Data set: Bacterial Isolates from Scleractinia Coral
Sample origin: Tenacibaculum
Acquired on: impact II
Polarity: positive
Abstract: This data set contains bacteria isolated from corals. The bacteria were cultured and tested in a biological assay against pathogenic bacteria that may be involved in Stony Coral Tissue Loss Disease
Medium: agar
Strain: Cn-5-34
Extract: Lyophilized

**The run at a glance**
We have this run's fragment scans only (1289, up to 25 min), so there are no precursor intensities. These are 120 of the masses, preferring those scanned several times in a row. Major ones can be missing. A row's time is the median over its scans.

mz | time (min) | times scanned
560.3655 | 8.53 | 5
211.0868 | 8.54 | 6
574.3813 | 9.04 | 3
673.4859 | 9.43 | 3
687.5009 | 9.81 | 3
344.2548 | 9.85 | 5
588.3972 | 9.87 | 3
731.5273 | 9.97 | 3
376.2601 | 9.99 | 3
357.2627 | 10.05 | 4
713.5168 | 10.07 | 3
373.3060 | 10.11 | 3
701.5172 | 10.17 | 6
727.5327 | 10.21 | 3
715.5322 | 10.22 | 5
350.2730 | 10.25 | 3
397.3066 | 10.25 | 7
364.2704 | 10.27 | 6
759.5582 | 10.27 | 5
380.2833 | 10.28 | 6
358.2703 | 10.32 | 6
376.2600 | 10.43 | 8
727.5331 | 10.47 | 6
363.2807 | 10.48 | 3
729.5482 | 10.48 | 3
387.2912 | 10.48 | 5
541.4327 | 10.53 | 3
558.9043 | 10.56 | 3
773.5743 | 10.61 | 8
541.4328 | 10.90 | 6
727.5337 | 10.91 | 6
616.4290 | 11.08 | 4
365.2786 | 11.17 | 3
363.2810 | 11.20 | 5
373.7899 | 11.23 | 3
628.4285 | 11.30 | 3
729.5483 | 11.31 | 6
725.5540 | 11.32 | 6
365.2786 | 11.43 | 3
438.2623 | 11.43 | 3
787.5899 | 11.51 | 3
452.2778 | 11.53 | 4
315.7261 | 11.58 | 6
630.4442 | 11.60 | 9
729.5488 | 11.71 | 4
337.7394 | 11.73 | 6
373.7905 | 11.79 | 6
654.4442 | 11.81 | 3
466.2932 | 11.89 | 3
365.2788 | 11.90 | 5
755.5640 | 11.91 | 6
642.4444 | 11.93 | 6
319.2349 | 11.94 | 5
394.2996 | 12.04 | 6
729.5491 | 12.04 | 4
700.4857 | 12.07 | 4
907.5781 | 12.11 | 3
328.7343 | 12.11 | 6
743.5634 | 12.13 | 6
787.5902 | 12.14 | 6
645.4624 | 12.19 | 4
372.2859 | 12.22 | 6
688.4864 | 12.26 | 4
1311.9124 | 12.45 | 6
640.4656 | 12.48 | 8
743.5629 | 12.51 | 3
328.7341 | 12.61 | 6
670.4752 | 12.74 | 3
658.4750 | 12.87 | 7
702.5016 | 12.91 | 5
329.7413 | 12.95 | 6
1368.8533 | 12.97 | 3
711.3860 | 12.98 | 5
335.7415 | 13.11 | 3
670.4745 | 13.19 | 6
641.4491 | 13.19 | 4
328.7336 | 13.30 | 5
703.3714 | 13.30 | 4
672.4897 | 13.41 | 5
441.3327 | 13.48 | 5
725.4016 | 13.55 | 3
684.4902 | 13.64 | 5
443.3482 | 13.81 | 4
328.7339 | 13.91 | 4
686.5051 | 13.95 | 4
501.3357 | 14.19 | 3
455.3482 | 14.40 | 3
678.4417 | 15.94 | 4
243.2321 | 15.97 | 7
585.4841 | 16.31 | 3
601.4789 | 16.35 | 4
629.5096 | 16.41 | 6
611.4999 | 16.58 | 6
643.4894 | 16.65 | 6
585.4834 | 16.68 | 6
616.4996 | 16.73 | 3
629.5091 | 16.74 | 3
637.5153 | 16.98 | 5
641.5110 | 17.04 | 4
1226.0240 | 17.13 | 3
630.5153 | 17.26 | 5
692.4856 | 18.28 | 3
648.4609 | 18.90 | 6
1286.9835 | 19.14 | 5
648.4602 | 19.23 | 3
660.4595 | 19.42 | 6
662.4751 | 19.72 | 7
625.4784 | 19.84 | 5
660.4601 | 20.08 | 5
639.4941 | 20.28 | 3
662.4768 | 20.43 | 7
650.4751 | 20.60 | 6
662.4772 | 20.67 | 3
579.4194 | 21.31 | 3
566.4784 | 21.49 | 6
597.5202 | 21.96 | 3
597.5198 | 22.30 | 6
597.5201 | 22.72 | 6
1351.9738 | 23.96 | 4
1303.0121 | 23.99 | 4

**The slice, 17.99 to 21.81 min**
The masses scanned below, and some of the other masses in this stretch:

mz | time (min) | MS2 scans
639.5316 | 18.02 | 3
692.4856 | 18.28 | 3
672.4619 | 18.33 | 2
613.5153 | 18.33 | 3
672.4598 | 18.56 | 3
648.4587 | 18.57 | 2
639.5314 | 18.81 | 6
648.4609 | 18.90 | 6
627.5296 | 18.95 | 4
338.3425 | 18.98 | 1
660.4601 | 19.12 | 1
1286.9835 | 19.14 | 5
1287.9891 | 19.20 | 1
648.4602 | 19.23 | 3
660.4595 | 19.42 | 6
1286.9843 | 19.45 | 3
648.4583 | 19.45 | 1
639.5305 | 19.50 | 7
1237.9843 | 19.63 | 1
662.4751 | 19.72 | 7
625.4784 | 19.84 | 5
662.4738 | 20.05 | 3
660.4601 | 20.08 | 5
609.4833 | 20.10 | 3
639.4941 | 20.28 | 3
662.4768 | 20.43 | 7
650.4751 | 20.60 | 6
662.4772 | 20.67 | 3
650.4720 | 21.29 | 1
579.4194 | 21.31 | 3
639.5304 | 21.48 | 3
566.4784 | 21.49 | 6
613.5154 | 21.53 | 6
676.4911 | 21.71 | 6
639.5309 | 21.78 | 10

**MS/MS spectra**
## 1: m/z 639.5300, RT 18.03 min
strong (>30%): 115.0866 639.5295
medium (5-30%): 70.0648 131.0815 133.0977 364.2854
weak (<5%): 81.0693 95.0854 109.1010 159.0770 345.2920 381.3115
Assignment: Likely formula C37H70N2O6 ([M+H]+, ion C37H71N2O6+).
Assigned peaks:
  m/z 70.0648 C4H8N+
  m/z 115.0866 C5H11N2O+
  m/z 131.0815 C5H11N2O2+
  m/z 133.0977 C5H13N2O2+
  m/z 159.0770 C6H11N2O3+
  m/z 364.2854 C22H38NO3+
  m/z 639.5295 C37H71N2O6+ precursor

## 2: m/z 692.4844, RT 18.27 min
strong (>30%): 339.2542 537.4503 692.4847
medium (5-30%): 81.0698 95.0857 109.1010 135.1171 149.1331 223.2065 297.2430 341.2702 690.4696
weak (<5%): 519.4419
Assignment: Candidate ion formulas, none certain: C36H71NO9P+ 0.50. The first would be C36H70NO9P as [M+H]+. Assuming C36H71NO9P+: peaks explained: 537.4503 C33H61O5+, 519.4419 C33H59O4+, 341.2702 C20H37O4+, 339.2542 C20H35O4+, 297.2430 C18H33O3+, 223.2065 C15H27O+, 149.1331 C11H17+, 135.1171 C10H15+, 109.1010 C8H13+, 95.0857 C7H11+, 81.0698 C6H9+. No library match.

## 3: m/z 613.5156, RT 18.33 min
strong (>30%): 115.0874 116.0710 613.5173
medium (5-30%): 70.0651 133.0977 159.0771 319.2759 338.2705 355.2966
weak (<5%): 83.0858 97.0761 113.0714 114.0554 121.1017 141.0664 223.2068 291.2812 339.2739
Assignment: Likely formula C35H68N2O6 ([M+H]+, ion C35H69N2O6+). Class: Carboxylic acids and derivatives.
Chance of each structure for C35H68N2O6 [M+H]+:
  0.17 CC(C)CCCCCCCCCC(O)CC(=O)OC(CCCCCCCCCC(C)C)CC(=O)NC(CCCN)C(=O)O (in silico)
  0.83 not listed
Assigned peaks:
  m/z 70.0651 C4H8N+
  m/z 97.0761 C5H9N2+
  m/z 113.0714 C5H9N2O+
  m/z 114.0554 C5H8NO2+
  m/z 115.0874 C5H11N2O+
  m/z 116.0710 C5H10NO2+
  m/z 133.0977 C5H13N2O2+
  m/z 141.0664 C6H9N2O2+
  m/z 159.0771 C6H11N2O3+
  m/z 319.2759 C20H35N2O+
  m/z 338.2705 C20H36NO3+
  m/z 355.2966 C20H39N2O3+
  m/z 613.5173 C35H69N2O6+ precursor

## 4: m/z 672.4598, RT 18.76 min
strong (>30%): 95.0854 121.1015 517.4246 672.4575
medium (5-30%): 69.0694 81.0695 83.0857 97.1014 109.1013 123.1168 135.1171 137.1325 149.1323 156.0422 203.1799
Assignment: Composition C36H67NO8P+; not identified further. Class: Glycerophospholipids.
Assigned peaks:
  m/z 69.0694 C5H9+
  m/z 81.0695 C6H9+
  m/z 83.0857 C6H11+
  m/z 95.0854 C7H11+
  m/z 97.1014 C7H13+
  m/z 109.1013 C8H13+
  m/z 121.1015 C9H13+
  m/z 123.1168 C9H15+
  m/z 135.1171 C10H15+
  m/z 137.1325 C10H17+
  m/z 149.1323 C11H17+
  m/z 156.0422 C3H11NO4P+
  m/z 203.1799 C15H23+
  m/z 517.4246 C33H57O4+
  m/z 672.4575 C36H67NO8P+ precursor

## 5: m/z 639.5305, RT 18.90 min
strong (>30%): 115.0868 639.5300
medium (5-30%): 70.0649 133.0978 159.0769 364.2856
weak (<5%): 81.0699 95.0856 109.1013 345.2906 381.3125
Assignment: Likely formula C37H70N2O6 ([M+H]+, ion C37H71N2O6+).
Assigned peaks:
  m/z 70.0649 C4H8N+
  m/z 115.0868 C5H11N2O+
  m/z 133.0978 C5H13N2O2+
  m/z 159.0769 C6H11N2O3+
  m/z 364.2856 C22H38NO3+
  m/z 639.5300 C37H71N2O6+ precursor

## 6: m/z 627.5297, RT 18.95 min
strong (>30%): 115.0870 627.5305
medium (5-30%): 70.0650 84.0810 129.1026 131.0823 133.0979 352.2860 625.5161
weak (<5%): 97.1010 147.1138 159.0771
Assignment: Ion formula probably C36H71N2O6+.
Assigned peaks:
  m/z 70.0650 C4H8N+
  m/z 84.0810 C5H10N+
  m/z 115.0870 C5H11N2O+
  m/z 129.1026 C6H13N2O+
  m/z 131.0823 C5H11N2O2+
  m/z 133.0979 C5H13N2O2+
  m/z 352.2860 C21H38NO3+
  m/z 627.5305 C36H71N2O6+ precursor

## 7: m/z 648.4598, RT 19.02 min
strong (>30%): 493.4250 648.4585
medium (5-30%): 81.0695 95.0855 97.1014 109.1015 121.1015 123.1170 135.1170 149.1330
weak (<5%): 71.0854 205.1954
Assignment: Composition C34H67NO8P+; not identified further. Class: Glycerophospholipids.
Assigned peaks:
  m/z 71.0854 C5H11+
  m/z 81.0695 C6H9+
  m/z 95.0855 C7H11+
  m/z 97.1014 C7H13+
  m/z 109.1015 C8H13+
  m/z 121.1015 C9H13+
  m/z 123.1170 C9H15+
  m/z 135.1170 C10H15+
  m/z 149.1330 C11H17+
  m/z 493.4250 C31H57O4+
  m/z 648.4585 C34H67NO8P+ precursor

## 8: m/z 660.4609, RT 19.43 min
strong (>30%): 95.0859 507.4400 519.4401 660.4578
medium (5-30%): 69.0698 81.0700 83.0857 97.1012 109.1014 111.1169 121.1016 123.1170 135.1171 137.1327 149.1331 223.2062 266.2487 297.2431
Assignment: phosphatidylethanolamine; PE 30:2; C35H66NO8P; [M+H]+.
Assigned peaks:
  m/z 69.0698 C5H9+
  m/z 81.0700 C6H9+
  m/z 83.0857 C6H11+
  m/z 95.0859 C7H11+
  m/z 97.1012 C7H13+
  m/z 109.1014 C8H13+
  m/z 111.1169 C8H15+
  m/z 121.1016 C9H13+
  m/z 123.1170 C9H15+
  m/z 135.1171 C10H15+
  m/z 137.1327 C10H17+
  m/z 149.1331 C11H17+
  m/z 223.2062 C15H27O+
  m/z 266.2487 C17H32NO+
  m/z 297.2431 C18H33O3+
  m/z 507.4400 C32H59O4+
  m/z 519.4401 C33H59O4+
  m/z 660.4578 C35H67NO8P+ precursor

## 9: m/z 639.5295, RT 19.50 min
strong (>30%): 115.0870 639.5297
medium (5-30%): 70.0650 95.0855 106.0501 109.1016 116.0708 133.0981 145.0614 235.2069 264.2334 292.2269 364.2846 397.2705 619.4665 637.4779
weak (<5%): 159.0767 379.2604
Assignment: Likely formula C37H70N2O6 ([M+H]+, ion C37H71N2O6+). This scan alone may not settle the call.
Assigned peaks:
  m/z 70.0650 C4H8N+
  m/z 95.0855 C7H11+
  m/z 106.0501 C3H8NO3+
  m/z 109.1016 C8H13+
  m/z 115.0870 C5H11N2O+
  m/z 116.0708 C5H10NO2+
  m/z 133.0981 C5H13N2O2+
  m/z 145.0614 C5H9N2O3+
  m/z 159.0767 C6H11N2O3+
  m/z 235.2069 C16H27O+
  m/z 264.2334 C17H30NO+
  m/z 292.2269 C18H30NO2+
  m/z 364.2846 C22H38NO3+
  m/z 397.2705 C21H37N2O5+
  m/z 639.5297 C37H71N2O6+ precursor

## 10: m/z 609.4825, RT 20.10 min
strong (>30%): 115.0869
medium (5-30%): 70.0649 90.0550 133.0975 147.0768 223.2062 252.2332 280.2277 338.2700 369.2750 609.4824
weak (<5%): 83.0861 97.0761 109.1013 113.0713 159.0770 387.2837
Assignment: Likely formula C35H64N2O6 ([M+H]+, ion C35H65N2O6+). Class: Carboxylic acids and derivatives.
Assigned peaks:
  m/z 70.0649 C4H8N+
  m/z 90.0550 C3H8NO2+
  m/z 115.0869 C5H11N2O+
  m/z 133.0975 C5H13N2O2+
  m/z 147.0768 C5H11N2O3+
  m/z 223.2062 C15H27O+
  m/z 252.2332 C16H30NO+
  m/z 280.2277 C17H30NO2+
  m/z 338.2700 C20H36NO3+
  m/z 369.2750 C20H37N2O4+
  m/z 609.4824 C35H65N2O6+ precursor

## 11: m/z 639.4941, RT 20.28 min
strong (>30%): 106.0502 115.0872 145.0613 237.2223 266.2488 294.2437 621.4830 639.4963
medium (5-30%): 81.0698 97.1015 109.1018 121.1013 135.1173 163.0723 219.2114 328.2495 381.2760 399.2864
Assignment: Likely formula C36H66N2O7 ([M+H]+, ion C36H67N2O7+). Class: Carboxylic acids and derivatives.
Assigned peaks:
  m/z 81.0698 C6H9+
  m/z 97.1015 C7H13+
  m/z 106.0502 C3H8NO3+
  m/z 109.1018 C8H13+
  m/z 115.0872 C5H11N2O+
  m/z 121.1013 C9H13+
  m/z 135.1173 C10H15+
  m/z 145.0613 C5H9N2O3+
  m/z 163.0723 C5H11N2O4+
  m/z 219.2114 C16H27+
  m/z 237.2223 C16H29O+
  m/z 266.2488 C17H32NO+
  m/z 294.2437 C18H32NO2+
  m/z 328.2495 C18H34NO4+
  m/z 381.2760 C21H37N2O4+
  m/z 399.2864 C21H39N2O5+
  m/z 621.4830 C36H65N2O6+
  m/z 639.4963 C36H67N2O7+ precursor

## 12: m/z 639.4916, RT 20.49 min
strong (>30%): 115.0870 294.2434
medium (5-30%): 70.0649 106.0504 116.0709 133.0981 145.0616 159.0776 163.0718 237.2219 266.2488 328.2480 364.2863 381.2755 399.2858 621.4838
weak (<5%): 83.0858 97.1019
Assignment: Likely formula C36H66N2O7 ([M+H]+, ion C36H67N2O7+). Class: Carboxylic acids and derivatives.
Chance of each structure for C36H66N2O7 [M+H]+:
  0.19 CC(C)CCCCCCCC=CCCC(=O)OC(CCCCCCCCCCC(C)C)CC(=O)NCC(=O)NC(CO)C(=O)O
  0.12 CCCCCC=CCCCCCCCC(=O)OC(CCCCCCCC)CCCCCCC(=O)NCC(=O)NC(CO)C(=O)O
  0.69 not listed
Assigned peaks:
  m/z 70.0649 C4H8N+
  m/z 83.0858 C6H11+
  m/z 97.1019 C7H13+
  m/z 106.0504 C3H8NO3+
  m/z 115.0870 C5H11N2O+
  m/z 116.0709 C5H10NO2+
  m/z 133.0981 C5H13N2O2+
  m/z 145.0616 C5H9N2O3+
  m/z 163.0718 C5H11N2O4+
  m/z 237.2219 C16H29O+
  m/z 266.2488 C17H32NO+
  m/z 294.2434 C18H32NO2+
  m/z 328.2480 C18H34NO4+
  m/z 364.2863 C22H38NO3+
  m/z 381.2755 C21H37N2O4+
  m/z 399.2858 C21H39N2O5+
  m/z 621.4838 C36H65N2O6+

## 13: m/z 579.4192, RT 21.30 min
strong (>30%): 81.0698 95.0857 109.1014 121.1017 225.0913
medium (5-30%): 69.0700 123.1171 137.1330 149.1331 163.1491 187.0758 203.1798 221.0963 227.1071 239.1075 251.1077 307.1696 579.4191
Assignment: Ion formula probably C41H55O2+.
Assigned peaks:
  m/z 69.0700 C5H9+
  m/z 81.0698 C6H9+
  m/z 95.0857 C7H11+
  m/z 109.1014 C8H13+
  m/z 121.1017 C9H13+
  m/z 123.1171 C9H15+
  m/z 137.1330 C10H17+
  m/z 149.1331 C11H17+
  m/z 163.1491 C12H19+
  m/z 187.0758 C12H11O2+
  m/z 203.1798 C15H23+
  m/z 221.0963 C16H13O+
  m/z 225.0913 C15H13O2+
  m/z 227.1071 C15H15O2+
  m/z 239.1075 C16H15O2+
  m/z 251.1077 C17H15O2+
  m/z 307.1696 C21H23O2+
  m/z 579.4191 C41H55O2+ precursor

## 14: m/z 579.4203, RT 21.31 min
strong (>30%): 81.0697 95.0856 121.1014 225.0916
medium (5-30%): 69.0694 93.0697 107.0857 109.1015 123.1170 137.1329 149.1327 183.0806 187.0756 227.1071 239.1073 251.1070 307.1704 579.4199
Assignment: Ion formula probably C41H55O2+.
Assigned peaks:
  m/z 69.0694 C5H9+
  m/z 81.0697 C6H9+
  m/z 93.0697 C7H9+
  m/z 95.0856 C7H11+
  m/z 107.0857 C8H11+
  m/z 109.1015 C8H13+
  m/z 121.1014 C9H13+
  m/z 123.1170 C9H15+
  m/z 137.1329 C10H17+
  m/z 149.1327 C11H17+
  m/z 183.0806 C13H11O+
  m/z 187.0756 C12H11O2+
  m/z 225.0916 C15H13O2+
  m/z 227.1071 C15H15O2+
  m/z 239.1073 C16H15O2+
  m/z 251.1070 C17H15O2+
  m/z 307.1704 C21H23O2+
  m/z 579.4199 C41H55O2+ precursor

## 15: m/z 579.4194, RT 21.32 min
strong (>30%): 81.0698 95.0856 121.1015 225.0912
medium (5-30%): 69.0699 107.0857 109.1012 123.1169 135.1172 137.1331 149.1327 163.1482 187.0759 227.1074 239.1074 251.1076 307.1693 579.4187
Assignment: Ion formula probably C41H55O2+.
Assigned peaks:
  m/z 69.0699 C5H9+
  m/z 81.0698 C6H9+
  m/z 95.0856 C7H11+
  m/z 107.0857 C8H11+
  m/z 109.1012 C8H13+
  m/z 121.1015 C9H13+
  m/z 123.1169 C9H15+
  m/z 135.1172 C10H15+
  m/z 137.1331 C10H17+
  m/z 149.1327 C11H17+
  m/z 163.1482 C12H19+
  m/z 187.0759 C12H11O2+
  m/z 225.0912 C15H13O2+
  m/z 227.1074 C15H15O2+
  m/z 239.1074 C16H15O2+
  m/z 251.1076 C17H15O2+
  m/z 307.1693 C21H23O2+
  m/z 579.4187 C41H55O2+ precursor

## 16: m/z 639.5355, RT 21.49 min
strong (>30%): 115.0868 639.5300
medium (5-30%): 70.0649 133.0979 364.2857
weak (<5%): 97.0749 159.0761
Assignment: Likely formula C37H70N2O6 ([M+H]+, ion C37H71N2O6+). Class: Carboxylic acids and derivatives.
Assigned peaks:
  m/z 70.0649 C4H8N+
  m/z 115.0868 C5H11N2O+
  m/z 133.0979 C5H13N2O2+
  m/z 364.2857 C22H38NO3+
  m/z 639.5300 C37H71N2O6+ precursor

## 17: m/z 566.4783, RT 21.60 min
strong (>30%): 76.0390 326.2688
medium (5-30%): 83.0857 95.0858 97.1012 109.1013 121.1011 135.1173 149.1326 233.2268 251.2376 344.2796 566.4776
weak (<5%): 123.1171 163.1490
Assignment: Likely formula C34H63NO5 ([M+H]+, ion C34H64NO5+). Class: Carboxylic acids and derivatives.
Chance of each structure for C34H63NO5 [M+H]+:
  0.19 CC(C)CCCCCCCC=CCCC(=O)OC(CCCCCCCCCCCC(C)C)CC(=O)NCC(=O)O
  0.06 CCCCCC=CCCCCCCCC(=O)OC(CCCCCCCC)CCCCCCCC(=O)NCC(=O)O
  0.75 not listed
Assigned peaks:
  m/z 76.0390 C2H6NO2+
  m/z 83.0857 C6H11+
  m/z 95.0858 C7H11+
  m/z 97.1012 C7H13+
  m/z 109.1013 C8H13+
  m/z 121.1011 C9H13+
  m/z 123.1171 C9H15+
  m/z 135.1173 C10H15+
  m/z 149.1326 C11H17+
  m/z 163.1490 C12H19+
  m/z 233.2268 C17H29+
  m/z 251.2376 C17H31O+
  m/z 326.2688 C19H36NO3+
  m/z 344.2796 C19H38NO4+
  m/z 566.4776 C34H64NO5+ precursor

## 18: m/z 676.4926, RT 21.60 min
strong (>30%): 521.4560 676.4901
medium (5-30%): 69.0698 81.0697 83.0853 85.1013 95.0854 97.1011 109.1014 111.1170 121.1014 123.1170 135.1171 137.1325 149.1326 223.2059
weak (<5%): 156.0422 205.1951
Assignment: Composition C36H71NO8P+; not identified further. Class: Glycerophospholipids.
Assigned peaks:
  m/z 69.0698 C5H9+
  m/z 81.0697 C6H9+
  m/z 83.0853 C6H11+
  m/z 85.1013 C6H13+
  m/z 95.0854 C7H11+
  m/z 97.1011 C7H13+
  m/z 109.1014 C8H13+
  m/z 111.1170 C8H15+
  m/z 121.1014 C9H13+
  m/z 123.1170 C9H15+
  m/z 135.1171 C10H15+
  m/z 137.1325 C10H17+
  m/z 149.1326 C11H17+
  m/z 156.0422 C3H11NO4P+
  m/z 205.1951 C15H25+
  m/z 223.2059 C15H27O+
  m/z 521.4560 C33H61O4+
  m/z 676.4901 C36H71NO8P+ precursor

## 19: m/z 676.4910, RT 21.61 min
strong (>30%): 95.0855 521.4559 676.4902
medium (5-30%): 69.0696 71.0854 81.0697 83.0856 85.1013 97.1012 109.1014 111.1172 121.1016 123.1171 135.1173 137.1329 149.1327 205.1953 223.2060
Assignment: Composition C36H71NO8P+; not identified further. Class: Glycerophospholipids.
Assigned peaks:
  m/z 69.0696 C5H9+
  m/z 71.0854 C5H11+
  m/z 81.0697 C6H9+
  m/z 83.0856 C6H11+
  m/z 85.1013 C6H13+
  m/z 95.0855 C7H11+
  m/z 97.1012 C7H13+
  m/z 109.1014 C8H13+
  m/z 111.1172 C8H15+
  m/z 121.1016 C9H13+
  m/z 123.1171 C9H15+
  m/z 135.1173 C10H15+
  m/z 137.1329 C10H17+
  m/z 149.1327 C11H17+
  m/z 205.1953 C15H25+
  m/z 223.2060 C15H27O+
  m/z 521.4559 C33H61O4+
  m/z 676.4902 C36H71NO8P+ precursor

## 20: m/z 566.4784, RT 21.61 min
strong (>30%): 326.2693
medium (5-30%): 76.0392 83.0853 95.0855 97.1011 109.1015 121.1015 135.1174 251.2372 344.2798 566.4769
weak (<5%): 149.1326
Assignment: Likely formula C34H63NO5 ([M+H]+, ion C34H64NO5+). Class: Carboxylic acids and derivatives.
Chance of each structure for C34H63NO5 [M+H]+:
  0.19 CC(C)CCCCCCCC=CCCC(=O)OC(CCCCCCCCCCCC(C)C)CC(=O)NCC(=O)O
  0.06 CCCCCC=CCCCCCCCC(=O)OC(CCCCCCCC)CCCCCCCC(=O)NCC(=O)O
  0.75 not listed
Assigned peaks:
  m/z 76.0392 C2H6NO2+
  m/z 83.0853 C6H11+
  m/z 95.0855 C7H11+
  m/z 97.1011 C7H13+
  m/z 109.1015 C8H13+
  m/z 121.1015 C9H13+
  m/z 135.1174 C10H15+
  m/z 149.1326 C11H17+
  m/z 251.2372 C17H31O+
  m/z 326.2693 C19H36NO3+
  m/z 344.2798 C19H38NO4+
  m/z 566.4769 C34H64NO5+ precursor

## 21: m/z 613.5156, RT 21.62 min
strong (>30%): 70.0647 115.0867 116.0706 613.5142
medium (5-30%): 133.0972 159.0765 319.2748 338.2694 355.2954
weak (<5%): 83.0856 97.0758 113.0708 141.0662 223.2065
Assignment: Likely formula C35H68N2O6 ([M+H]+, ion C35H69N2O6+).
Chance of each structure for C35H68N2O6 [M+H]+:
  0.17 CC(C)CCCCCCCCCC(O)CC(=O)OC(CCCCCCCCCC(C)C)CC(=O)NC(CCCN)C(=O)O (in silico)
  0.83 not listed
Assigned peaks:
  m/z 70.0647 C4H8N+
  m/z 115.0867 C5H11N2O+
  m/z 116.0706 C5H10NO2+
  m/z 133.0972 C5H13N2O2+
  m/z 159.0765 C6H11N2O3+
  m/z 319.2748 C20H35N2O+
  m/z 338.2694 C20H36NO3+
  m/z 355.2954 C20H39N2O3+
  m/z 613.5142 C35H69N2O6+ precursor

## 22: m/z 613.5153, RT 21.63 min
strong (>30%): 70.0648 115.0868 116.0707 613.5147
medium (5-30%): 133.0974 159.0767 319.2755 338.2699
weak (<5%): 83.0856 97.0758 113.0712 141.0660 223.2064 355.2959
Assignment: Likely formula C35H68N2O6 ([M+H]+, ion C35H69N2O6+). Class: Carboxylic acids and derivatives.
Chance of each structure for C35H68N2O6 [M+H]+:
  0.17 CC(C)CCCCCCCCCC(O)CC(=O)OC(CCCCCCCCCC(C)C)CC(=O)NC(CCCN)C(=O)O (in silico)
  0.83 not listed
Assigned peaks:
  m/z 70.0648 C4H8N+
  m/z 115.0868 C5H11N2O+
  m/z 116.0707 C5H10NO2+
  m/z 133.0974 C5H13N2O2+
  m/z 159.0767 C6H11N2O3+
  m/z 319.2755 C20H35N2O+
  m/z 338.2699 C20H36NO3+
  m/z 355.2959 C20H39N2O3+
  m/z 613.5147 C35H69N2O6+ precursor

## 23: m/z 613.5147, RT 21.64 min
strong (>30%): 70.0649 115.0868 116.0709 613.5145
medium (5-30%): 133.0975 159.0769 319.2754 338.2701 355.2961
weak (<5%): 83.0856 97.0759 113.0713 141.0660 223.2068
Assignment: Likely formula C35H68N2O6 ([M+H]+, ion C35H69N2O6+). Class: Carboxylic acids and derivatives.
Chance of each structure for C35H68N2O6 [M+H]+:
  0.17 CC(C)CCCCCCCCCC(O)CC(=O)OC(CCCCCCCCCC(C)C)CC(=O)NC(CCCN)C(=O)O (in silico)
  0.83 not listed
Assigned peaks:
  m/z 70.0649 C4H8N+
  m/z 115.0868 C5H11N2O+
  m/z 116.0709 C5H10NO2+
  m/z 133.0975 C5H13N2O2+
  m/z 159.0769 C6H11N2O3+
  m/z 319.2754 C20H35N2O+
  m/z 338.2701 C20H36NO3+
  m/z 355.2961 C20H39N2O3+
  m/z 613.5145 C35H69N2O6+ precursor

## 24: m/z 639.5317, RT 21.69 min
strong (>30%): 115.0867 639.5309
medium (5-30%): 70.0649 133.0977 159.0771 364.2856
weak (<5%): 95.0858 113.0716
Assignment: Likely formula C37H70N2O6 ([M+H]+, ion C37H71N2O6+).
Assigned peaks:
  m/z 70.0649 C4H8N+
  m/z 95.0858 C7H11+
  m/z 115.0867 C5H11N2O+
  m/z 133.0977 C5H13N2O2+
  m/z 159.0771 C6H11N2O3+
  m/z 364.2856 C22H38NO3+
  m/z 639.5309 C37H71N2O6+ precursor

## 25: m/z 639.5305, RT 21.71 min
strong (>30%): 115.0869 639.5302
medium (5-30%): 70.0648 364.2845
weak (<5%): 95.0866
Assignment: Likely formula C37H70N2O6 ([M+H]+, ion C37H71N2O6+).
Assigned peaks:
  m/z 70.0648 C4H8N+
  m/z 115.0869 C5H11N2O+
  m/z 364.2845 C22H38NO3+
  m/z 639.5302 C37H71N2O6+ precursor

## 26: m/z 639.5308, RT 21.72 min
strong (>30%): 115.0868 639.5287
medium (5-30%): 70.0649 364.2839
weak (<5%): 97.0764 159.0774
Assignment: Likely formula C37H70N2O6 ([M+H]+, ion C37H71N2O6+).
Assigned peaks:
  m/z 70.0649 C4H8N+
  m/z 115.0868 C5H11N2O+
  m/z 364.2839 C22H38NO3+
  m/z 639.5287 C37H71N2O6+ precursor

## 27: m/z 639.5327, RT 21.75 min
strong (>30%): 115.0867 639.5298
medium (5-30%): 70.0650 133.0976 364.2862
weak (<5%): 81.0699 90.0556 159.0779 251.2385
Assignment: Likely formula C37H70N2O6 ([M+H]+, ion C37H71N2O6+).
Assigned peaks:
  m/z 70.0650 C4H8N+
  m/z 90.0556 C3H8NO2+
  m/z 115.0867 C5H11N2O+
  m/z 133.0976 C5H13N2O2+
  m/z 364.2862 C22H38NO3+
  m/z 639.5298 C37H71N2O6+ precursor

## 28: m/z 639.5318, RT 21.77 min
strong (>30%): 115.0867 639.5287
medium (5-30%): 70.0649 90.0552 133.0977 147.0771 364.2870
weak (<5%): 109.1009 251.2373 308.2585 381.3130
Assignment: Likely formula C37H70N2O6 ([M+H]+, ion C37H71N2O6+). Class: Carboxylic acids and derivatives.
Assigned peaks:
  m/z 70.0649 C4H8N+
  m/z 90.0552 C3H8NO2+
  m/z 115.0867 C5H11N2O+
  m/z 133.0977 C5H13N2O2+
  m/z 147.0771 C5H11N2O3+
  m/z 639.5287 C37H71N2O6+ precursor

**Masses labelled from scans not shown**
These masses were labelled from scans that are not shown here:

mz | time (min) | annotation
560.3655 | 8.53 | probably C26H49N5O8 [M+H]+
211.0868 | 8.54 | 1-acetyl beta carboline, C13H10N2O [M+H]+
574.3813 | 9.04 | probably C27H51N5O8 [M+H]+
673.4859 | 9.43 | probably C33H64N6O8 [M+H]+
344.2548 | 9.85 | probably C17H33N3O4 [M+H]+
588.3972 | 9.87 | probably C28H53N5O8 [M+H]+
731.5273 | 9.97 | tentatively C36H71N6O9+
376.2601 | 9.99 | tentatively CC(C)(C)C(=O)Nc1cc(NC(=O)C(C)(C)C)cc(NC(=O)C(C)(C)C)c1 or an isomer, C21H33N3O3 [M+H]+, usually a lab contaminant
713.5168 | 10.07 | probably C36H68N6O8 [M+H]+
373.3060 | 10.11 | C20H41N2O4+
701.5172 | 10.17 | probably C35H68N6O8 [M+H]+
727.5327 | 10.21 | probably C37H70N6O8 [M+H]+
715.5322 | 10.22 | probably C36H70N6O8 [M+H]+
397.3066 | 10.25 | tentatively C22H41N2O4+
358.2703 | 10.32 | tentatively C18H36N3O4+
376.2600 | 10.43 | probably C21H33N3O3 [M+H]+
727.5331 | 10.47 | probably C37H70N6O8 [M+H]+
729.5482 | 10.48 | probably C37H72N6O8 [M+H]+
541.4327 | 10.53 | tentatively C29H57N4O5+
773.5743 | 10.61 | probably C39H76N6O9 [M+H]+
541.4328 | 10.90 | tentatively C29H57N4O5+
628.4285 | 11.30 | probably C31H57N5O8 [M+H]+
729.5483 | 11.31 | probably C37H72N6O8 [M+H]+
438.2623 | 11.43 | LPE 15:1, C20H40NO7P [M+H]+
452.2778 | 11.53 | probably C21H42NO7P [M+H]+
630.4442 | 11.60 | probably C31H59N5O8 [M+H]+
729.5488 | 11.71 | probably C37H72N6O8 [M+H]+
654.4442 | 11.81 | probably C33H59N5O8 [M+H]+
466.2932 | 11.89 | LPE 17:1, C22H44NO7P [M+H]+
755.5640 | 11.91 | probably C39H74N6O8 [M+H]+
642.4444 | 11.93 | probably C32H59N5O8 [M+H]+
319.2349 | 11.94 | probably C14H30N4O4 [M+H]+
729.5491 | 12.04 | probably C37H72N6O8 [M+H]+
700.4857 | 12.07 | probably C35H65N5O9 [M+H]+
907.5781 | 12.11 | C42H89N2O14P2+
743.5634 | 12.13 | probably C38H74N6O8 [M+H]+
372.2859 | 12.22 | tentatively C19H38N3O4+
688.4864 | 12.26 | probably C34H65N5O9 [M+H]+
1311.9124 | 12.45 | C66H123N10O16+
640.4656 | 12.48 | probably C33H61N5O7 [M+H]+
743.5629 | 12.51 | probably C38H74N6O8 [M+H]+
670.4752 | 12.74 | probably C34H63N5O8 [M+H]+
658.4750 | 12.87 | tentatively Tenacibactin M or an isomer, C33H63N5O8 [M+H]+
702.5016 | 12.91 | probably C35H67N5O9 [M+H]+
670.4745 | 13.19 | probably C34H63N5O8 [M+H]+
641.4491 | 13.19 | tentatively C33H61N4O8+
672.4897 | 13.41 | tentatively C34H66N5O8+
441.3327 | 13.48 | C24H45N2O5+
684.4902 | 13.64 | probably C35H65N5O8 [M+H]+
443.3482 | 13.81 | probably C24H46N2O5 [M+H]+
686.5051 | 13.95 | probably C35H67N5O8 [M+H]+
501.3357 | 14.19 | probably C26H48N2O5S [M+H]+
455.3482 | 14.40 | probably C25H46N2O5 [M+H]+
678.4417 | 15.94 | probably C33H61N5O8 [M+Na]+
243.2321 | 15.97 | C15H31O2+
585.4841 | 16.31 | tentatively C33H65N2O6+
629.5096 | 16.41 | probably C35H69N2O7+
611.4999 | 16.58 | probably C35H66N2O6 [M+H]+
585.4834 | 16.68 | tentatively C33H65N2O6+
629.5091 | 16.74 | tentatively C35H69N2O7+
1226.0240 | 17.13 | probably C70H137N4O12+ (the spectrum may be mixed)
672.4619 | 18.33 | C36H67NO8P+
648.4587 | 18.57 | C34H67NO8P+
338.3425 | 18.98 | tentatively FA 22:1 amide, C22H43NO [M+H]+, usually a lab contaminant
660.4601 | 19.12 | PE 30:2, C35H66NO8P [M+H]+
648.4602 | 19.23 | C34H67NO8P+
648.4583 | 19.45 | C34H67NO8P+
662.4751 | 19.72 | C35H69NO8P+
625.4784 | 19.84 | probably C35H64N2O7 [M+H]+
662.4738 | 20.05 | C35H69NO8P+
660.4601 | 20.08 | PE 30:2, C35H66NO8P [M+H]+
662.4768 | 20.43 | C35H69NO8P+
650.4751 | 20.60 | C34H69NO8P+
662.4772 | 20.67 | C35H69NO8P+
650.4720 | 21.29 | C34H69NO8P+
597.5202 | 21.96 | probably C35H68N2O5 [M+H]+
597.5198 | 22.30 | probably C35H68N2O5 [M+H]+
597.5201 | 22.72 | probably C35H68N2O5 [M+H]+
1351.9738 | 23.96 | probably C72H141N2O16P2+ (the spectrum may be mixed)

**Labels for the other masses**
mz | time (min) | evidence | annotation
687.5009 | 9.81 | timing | probably [2M+H]+ of the molecule that gives 344.2548 (C17H33N3O4)
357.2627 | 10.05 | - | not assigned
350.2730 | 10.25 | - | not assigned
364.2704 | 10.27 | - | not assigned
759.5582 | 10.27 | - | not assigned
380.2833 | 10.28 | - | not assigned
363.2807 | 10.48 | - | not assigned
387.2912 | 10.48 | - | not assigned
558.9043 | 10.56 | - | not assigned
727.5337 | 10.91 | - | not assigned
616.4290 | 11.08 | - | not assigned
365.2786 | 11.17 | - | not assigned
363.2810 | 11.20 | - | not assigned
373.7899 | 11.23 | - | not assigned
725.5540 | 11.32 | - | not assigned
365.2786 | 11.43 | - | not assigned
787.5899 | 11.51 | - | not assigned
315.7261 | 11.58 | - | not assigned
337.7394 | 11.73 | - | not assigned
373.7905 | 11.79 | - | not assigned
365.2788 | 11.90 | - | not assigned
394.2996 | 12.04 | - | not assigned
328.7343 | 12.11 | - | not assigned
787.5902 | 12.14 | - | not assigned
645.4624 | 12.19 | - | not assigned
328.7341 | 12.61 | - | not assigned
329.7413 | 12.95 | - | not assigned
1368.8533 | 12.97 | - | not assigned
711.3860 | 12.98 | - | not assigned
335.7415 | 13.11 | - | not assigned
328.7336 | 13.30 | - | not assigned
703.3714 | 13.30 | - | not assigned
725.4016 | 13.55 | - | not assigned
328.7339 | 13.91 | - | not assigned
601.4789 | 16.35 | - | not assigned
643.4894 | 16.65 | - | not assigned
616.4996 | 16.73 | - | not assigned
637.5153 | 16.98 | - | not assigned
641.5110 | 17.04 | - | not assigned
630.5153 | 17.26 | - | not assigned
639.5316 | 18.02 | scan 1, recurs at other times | probably C37H70N2O6 [M+H]+ (perhaps background, or a peak's tail)
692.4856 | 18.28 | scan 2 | not assigned
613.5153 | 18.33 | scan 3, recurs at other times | probably C35H68N2O6 [M+H]+ (perhaps background, or a peak's tail)
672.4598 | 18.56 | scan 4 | C36H67NO8P+
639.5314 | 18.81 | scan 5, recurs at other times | probably C37H70N2O6 [M+H]+ (perhaps background, or a peak's tail)
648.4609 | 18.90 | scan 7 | C34H67NO8P+
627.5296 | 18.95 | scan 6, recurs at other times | tentatively C36H71N2O6+ (perhaps background, or a peak's tail)
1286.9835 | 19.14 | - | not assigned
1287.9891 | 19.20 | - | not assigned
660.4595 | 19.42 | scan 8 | PE 30:2, C35H66NO8P [M+H]+
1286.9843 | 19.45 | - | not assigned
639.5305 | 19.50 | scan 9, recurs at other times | probably C37H70N2O6 [M+H]+ (perhaps background, or a peak's tail)
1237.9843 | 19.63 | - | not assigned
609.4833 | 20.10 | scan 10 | probably C35H64N2O6 [M+H]+
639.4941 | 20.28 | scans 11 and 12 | probably C36H66N2O7 [M+H]+
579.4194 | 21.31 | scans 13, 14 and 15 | tentatively C41H55O2+
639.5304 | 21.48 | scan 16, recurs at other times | probably C37H70N2O6 [M+H]+ (perhaps background, or a peak's tail)
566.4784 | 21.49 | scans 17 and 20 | probably C34H63NO5 [M+H]+
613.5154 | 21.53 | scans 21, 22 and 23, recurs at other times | probably C35H68N2O6 [M+H]+ (perhaps background, or a peak's tail)
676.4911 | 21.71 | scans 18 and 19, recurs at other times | C36H71NO8P+ (perhaps background, or a peak's tail)
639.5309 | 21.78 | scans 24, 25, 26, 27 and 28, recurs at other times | probably C37H70N2O6 [M+H]+ (perhaps background, or a peak's tail)
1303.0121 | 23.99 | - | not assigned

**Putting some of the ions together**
- At 9.85 min, 2 masses probably come from one molecule, C17H33N3O4: 344.2548 [M+H]+ and 687.5009 [2M+H]+.